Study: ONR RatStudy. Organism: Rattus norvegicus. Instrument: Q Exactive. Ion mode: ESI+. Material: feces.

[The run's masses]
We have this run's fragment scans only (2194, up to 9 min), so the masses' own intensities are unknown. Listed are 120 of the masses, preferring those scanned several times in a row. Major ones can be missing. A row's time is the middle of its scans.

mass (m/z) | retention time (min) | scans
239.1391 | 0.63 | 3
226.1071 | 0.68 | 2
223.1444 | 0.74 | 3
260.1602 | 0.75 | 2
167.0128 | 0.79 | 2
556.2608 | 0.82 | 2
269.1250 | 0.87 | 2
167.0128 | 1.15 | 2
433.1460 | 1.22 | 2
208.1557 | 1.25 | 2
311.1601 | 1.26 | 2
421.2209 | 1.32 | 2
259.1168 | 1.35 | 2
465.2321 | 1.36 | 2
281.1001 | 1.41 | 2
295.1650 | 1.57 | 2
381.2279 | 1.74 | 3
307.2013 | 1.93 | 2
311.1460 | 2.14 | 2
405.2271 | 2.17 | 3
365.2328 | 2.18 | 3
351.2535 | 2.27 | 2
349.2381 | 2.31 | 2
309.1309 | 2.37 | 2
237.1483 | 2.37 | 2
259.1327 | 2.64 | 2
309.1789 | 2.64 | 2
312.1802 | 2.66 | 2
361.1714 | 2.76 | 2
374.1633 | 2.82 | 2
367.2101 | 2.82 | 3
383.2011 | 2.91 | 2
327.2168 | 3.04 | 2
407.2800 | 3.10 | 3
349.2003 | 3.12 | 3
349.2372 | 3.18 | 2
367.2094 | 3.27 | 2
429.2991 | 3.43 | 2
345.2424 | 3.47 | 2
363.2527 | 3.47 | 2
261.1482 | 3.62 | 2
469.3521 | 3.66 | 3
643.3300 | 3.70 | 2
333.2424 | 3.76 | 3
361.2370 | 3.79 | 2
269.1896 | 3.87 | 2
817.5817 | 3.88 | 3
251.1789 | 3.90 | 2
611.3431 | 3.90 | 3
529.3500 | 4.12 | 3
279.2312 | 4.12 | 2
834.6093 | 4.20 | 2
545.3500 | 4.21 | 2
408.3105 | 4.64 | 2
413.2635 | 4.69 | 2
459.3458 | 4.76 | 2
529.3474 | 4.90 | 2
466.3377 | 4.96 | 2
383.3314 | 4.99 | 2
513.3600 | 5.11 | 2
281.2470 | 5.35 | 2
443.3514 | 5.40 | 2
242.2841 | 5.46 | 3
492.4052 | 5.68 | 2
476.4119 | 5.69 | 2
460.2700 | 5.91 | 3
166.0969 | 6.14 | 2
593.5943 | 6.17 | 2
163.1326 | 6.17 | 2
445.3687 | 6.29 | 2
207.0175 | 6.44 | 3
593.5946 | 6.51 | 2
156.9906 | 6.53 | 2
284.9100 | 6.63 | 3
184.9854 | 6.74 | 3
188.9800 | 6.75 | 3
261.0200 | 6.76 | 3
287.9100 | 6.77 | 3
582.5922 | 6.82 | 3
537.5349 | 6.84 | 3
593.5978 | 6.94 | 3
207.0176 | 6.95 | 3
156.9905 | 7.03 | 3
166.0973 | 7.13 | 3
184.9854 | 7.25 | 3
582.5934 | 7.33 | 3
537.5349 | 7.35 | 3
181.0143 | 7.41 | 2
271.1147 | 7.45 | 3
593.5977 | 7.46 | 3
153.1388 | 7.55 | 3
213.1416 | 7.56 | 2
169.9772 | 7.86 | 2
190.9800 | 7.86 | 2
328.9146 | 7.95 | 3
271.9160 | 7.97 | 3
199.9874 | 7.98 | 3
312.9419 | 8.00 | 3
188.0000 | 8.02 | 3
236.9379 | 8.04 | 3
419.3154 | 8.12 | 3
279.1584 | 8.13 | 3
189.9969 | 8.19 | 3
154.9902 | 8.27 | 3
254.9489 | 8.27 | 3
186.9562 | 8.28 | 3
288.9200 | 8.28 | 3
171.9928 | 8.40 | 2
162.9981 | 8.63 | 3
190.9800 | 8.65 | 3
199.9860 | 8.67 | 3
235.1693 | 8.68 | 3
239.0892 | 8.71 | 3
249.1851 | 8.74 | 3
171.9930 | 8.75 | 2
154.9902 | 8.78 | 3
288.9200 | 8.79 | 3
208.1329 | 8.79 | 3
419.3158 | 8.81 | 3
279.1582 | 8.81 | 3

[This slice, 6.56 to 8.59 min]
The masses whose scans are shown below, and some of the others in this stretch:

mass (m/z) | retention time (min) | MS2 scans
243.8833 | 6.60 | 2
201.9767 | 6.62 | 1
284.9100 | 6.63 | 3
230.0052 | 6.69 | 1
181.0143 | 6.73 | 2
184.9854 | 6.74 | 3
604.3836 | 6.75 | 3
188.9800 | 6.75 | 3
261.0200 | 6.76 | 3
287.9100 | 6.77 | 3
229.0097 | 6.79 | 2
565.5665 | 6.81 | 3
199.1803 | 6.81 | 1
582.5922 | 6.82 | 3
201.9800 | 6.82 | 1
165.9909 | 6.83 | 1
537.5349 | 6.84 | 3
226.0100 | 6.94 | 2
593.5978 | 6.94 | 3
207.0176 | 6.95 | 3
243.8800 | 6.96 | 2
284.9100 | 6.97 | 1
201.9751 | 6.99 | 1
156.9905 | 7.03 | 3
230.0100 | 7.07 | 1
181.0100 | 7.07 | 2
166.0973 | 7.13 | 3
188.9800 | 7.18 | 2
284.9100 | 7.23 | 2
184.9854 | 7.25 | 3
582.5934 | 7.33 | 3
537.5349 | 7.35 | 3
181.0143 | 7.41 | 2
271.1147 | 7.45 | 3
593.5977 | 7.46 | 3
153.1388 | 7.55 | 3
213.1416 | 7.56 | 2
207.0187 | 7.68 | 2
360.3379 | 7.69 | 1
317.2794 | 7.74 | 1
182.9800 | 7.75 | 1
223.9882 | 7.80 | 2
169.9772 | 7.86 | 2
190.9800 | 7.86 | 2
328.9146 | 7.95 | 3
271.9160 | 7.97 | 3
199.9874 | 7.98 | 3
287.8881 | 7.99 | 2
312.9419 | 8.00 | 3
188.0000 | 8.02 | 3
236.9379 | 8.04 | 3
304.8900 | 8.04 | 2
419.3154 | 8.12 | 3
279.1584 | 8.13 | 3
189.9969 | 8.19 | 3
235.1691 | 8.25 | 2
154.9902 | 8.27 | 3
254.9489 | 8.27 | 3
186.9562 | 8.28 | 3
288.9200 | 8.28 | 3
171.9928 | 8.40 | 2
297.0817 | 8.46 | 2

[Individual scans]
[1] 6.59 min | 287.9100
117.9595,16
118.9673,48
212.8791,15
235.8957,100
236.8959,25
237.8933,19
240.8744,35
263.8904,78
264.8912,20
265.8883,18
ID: Likely inorganic or metal-containing ion.

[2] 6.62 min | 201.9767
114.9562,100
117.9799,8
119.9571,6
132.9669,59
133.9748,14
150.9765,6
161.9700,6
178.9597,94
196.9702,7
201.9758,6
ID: Likely inorganic or metal-containing ion.

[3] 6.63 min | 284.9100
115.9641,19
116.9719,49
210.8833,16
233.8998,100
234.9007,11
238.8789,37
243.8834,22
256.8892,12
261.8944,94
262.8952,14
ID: Likely inorganic or metal-containing ion.

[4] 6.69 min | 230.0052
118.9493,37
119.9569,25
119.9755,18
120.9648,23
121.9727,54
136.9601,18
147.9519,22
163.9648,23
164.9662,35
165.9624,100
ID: Likely inorganic or metal-containing ion.

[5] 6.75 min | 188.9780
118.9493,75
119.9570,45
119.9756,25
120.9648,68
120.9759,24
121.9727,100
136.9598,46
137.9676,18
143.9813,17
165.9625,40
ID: Likely inorganic or metal-containing ion.

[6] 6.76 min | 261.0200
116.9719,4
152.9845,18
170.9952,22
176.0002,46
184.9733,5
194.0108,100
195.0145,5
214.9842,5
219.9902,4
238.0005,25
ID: Reads as iron adduct ion (FeC12H13O3+). A better scan would help confirm this.

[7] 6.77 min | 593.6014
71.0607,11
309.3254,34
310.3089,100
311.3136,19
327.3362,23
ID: [M+H]+ of C38H76N2O2; probably CCCCCCCCCCCCCCCCCC(=O)NCCNC(=O)CCCCCCCCCCCCCCCCC or a near isomer. Likely class: Fatty Acyls.
Peak assignments: 327.3362: C20H43N2O+; 310.3089: C20H40NO+; 309.3254: C20H41N2+; 71.0607: C3H7N2+

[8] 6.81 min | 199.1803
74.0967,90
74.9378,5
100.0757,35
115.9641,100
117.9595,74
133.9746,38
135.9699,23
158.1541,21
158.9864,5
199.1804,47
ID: C11H23N2O+; most likely C11H22N2O as [M+H]+. No structure assigned. Some main peaks are unassigned, so the spectrum may be mixed.

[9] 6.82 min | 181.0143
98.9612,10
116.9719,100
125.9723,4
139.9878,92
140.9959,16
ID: Likely inorganic or metal-containing ion.

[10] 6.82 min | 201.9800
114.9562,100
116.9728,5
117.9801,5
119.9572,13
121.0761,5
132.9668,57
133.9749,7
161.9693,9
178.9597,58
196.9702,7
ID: Likely inorganic or metal-containing ion.

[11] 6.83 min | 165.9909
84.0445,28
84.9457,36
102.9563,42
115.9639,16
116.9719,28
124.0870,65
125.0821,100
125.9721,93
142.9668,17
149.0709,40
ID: Likely inorganic or metal-containing ion. A better scan would help confirm this.

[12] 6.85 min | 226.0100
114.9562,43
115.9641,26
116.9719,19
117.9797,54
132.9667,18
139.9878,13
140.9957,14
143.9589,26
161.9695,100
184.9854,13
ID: Likely inorganic or metal-containing ion.

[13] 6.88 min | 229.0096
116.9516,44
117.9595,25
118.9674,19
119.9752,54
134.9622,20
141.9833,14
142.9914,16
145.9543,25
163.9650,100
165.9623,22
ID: Likely inorganic or metal-containing ion.

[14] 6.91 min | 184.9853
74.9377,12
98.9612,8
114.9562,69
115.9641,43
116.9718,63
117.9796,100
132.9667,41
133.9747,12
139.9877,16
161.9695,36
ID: Likely inorganic or metal-containing ion.

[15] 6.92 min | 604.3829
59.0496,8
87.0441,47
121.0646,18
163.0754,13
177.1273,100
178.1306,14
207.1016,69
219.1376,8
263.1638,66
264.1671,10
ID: Likely Cc1cc(CCC(=O)OCCOCCOCCOC(=O)CCc2cc(C)c(O)c(C(C)(C)C)c2)cc(C(C)(C)C)c1O (C34H50O8, [M+NH4]+). Likely class: Benzene and substituted derivatives.
Peak assignments: 263.1638: C16H23O3+ (*CCOC(=O)CCc1cc(C)c(O)c(C(C)(C)C)c1); 219.1376: C14H19O2+ (*C(=O)CCc1cc(C)c(O)c(C(C)(C)C)c1); 207.1016: C12H15O3+; 177.1273: C12H17O+ (*Cc1cc(C)c(O)c(C(C)(C)C)c1); 163.0754: C10H11O2+; 121.0646: C8H9O+; 87.0441: C4H7O2+; 59.0496: C3H7O+
Structure candidates for C34H50O8 [M+NH4]+, most likely first: 0.85 Cc1cc(CCC(=O)OCCOCCOCCOC(=O)CCc2cc(C)c(O)c(C(C)(C)C)c2)cc(C(C)(C)C)c1O; 0.15 not listed

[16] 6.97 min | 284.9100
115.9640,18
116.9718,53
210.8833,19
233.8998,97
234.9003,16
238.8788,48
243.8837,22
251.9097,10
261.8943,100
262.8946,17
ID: Likely inorganic or metal-containing ion.

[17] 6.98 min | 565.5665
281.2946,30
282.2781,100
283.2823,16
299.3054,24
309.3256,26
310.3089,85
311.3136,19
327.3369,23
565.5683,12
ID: [M+H]+ of C36H72N2O2; probably N-[2-(hexadecanoylamino)ethyl]octadecanamide, CCCCCCCCCCCCCCCCCC(=O)NCCNC(=O)CCCCCCCCCCCCCCC or a near isomer. Likely class: Fatty Acyls.
Peak assignments: 565.5683: C36H73N2O2+ (precursor); 327.3369: C20H43N2O+; 310.3089: C20H40NO+; 309.3256: C20H41N2+; 299.3054: C18H39N2O+; 282.2781: C18H36NO+; 281.2946: C18H37N2+

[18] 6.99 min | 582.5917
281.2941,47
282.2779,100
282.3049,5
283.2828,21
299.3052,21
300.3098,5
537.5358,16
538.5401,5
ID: [M+NH4]+ of C36H72N2O2; probably N-[2-(hexadecanoylamino)ethyl]octadecanamide, CCCCCCCCCCCCCCCCCC(=O)NCCNC(=O)CCCCCCCCCCCCCCC or a near isomer.
Peak assignments: 537.5358: C34H69N2O2+; 299.3052: C18H39N2O+; 282.2779: C18H36NO+; 281.2941: C18H37N2+

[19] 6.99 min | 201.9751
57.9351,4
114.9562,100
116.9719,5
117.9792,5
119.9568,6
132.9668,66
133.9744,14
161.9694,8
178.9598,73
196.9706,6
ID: Likely inorganic or metal-containing ion.

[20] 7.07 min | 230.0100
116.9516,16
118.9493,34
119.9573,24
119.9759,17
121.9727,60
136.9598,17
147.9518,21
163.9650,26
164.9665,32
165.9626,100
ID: Likely inorganic or metal-containing ion.

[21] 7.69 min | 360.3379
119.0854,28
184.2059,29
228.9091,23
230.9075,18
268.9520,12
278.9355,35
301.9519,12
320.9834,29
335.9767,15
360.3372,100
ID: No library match. No formula scored well. Small ions: 119.0854 C9H11+.

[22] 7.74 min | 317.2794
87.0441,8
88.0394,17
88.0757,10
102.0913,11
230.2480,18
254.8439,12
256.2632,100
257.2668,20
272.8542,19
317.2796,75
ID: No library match. Candidate ion formulas, none certain: C17H37N2O3+ 0.16. Small ions: 88.0757 C4H10NO+, 88.0394 C3H6NO2+, 87.0441 C4H7O2+.

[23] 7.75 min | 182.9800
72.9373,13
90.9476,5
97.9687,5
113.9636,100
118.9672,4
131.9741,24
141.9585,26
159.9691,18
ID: Likely inorganic or metal-containing ion.

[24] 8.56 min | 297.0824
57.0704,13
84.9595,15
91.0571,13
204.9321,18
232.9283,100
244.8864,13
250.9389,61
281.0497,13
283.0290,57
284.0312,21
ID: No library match. No formula scored well. Small ions: 57.0704 C4H9+.

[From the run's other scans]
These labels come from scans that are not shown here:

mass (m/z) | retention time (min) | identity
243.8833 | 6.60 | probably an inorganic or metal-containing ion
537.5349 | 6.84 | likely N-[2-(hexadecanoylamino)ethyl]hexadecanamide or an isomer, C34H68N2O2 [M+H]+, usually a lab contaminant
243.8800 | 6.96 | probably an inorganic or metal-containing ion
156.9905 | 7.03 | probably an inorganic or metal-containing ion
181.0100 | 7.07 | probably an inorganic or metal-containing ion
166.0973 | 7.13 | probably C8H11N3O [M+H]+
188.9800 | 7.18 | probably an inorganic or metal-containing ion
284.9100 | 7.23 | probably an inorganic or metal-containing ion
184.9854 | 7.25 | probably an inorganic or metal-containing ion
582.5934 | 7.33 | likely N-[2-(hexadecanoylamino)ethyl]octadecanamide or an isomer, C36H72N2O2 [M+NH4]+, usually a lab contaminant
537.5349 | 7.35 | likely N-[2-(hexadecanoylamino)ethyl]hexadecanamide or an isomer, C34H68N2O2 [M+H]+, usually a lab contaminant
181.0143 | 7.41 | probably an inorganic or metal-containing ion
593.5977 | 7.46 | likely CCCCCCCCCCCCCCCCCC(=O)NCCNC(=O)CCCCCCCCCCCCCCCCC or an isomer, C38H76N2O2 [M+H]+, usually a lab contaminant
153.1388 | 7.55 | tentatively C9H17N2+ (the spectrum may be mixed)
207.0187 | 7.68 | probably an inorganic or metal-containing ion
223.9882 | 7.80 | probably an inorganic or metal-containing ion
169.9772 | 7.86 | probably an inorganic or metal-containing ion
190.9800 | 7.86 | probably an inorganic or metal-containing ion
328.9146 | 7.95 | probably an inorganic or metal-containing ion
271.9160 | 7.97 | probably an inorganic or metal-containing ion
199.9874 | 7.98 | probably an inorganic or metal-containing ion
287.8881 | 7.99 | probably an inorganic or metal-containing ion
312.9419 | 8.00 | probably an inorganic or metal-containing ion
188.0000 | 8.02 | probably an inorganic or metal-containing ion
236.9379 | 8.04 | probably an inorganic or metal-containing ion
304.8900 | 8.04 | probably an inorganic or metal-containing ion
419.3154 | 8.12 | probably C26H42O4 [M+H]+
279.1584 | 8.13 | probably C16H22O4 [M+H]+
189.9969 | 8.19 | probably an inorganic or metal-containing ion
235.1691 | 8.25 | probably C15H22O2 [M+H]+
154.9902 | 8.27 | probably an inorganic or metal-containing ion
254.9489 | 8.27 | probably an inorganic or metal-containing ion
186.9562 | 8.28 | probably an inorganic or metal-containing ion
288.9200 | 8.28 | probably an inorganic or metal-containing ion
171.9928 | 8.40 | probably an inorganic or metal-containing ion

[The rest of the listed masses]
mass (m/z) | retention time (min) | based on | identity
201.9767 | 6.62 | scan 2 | probably an inorganic or metal-containing ion
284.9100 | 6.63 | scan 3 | probably an inorganic or metal-containing ion
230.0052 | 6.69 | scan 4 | probably an inorganic or metal-containing ion
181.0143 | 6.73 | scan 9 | probably an inorganic or metal-containing ion
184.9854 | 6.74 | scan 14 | probably an inorganic or metal-containing ion
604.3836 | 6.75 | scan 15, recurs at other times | likely Cc1cc(CCC(=O)OCCOCCOCCOC(=O)CCc2cc(C)c(O)c(C(C)(C)C)c2)cc(C(C)(C)C)c1O, C34H50O8 [M+NH4]+, usually a lab contaminant (perhaps background, or a peak's tail)
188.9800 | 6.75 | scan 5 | probably an inorganic or metal-containing ion
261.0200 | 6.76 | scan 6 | probably an iron adduct ion
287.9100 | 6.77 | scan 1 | probably an inorganic or metal-containing ion
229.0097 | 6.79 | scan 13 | probably an inorganic or metal-containing ion
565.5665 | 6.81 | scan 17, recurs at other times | likely N-[2-(hexadecanoylamino)ethyl]octadecanamide or an isomer, C36H72N2O2 [M+H]+, usually a lab contaminant (perhaps background, or a peak's tail)
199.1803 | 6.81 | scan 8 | probably C11H22N2O [M+H]+ (the spectrum may be mixed)
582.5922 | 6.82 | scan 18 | likely N-[2-(hexadecanoylamino)ethyl]octadecanamide or an isomer, C36H72N2O2 [M+NH4]+, usually a lab contaminant
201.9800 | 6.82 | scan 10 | probably an inorganic or metal-containing ion
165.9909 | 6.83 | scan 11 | probably an inorganic or metal-containing ion
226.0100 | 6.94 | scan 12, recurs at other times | probably an inorganic or metal-containing ion (perhaps background, or a peak's tail)
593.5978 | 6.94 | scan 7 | likely CCCCCCCCCCCCCCCCCC(=O)NCCNC(=O)CCCCCCCCCCCCCCCCC or an isomer, C38H76N2O2 [M+H]+, usually a lab contaminant
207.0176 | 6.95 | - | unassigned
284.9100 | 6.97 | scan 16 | probably an inorganic or metal-containing ion
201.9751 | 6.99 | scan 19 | probably an inorganic or metal-containing ion
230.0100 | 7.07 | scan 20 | probably an inorganic or metal-containing ion
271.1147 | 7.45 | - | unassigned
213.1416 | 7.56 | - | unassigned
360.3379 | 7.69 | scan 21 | unassigned
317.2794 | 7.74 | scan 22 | unassigned
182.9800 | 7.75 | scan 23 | probably an inorganic or metal-containing ion
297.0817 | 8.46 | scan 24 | unassigned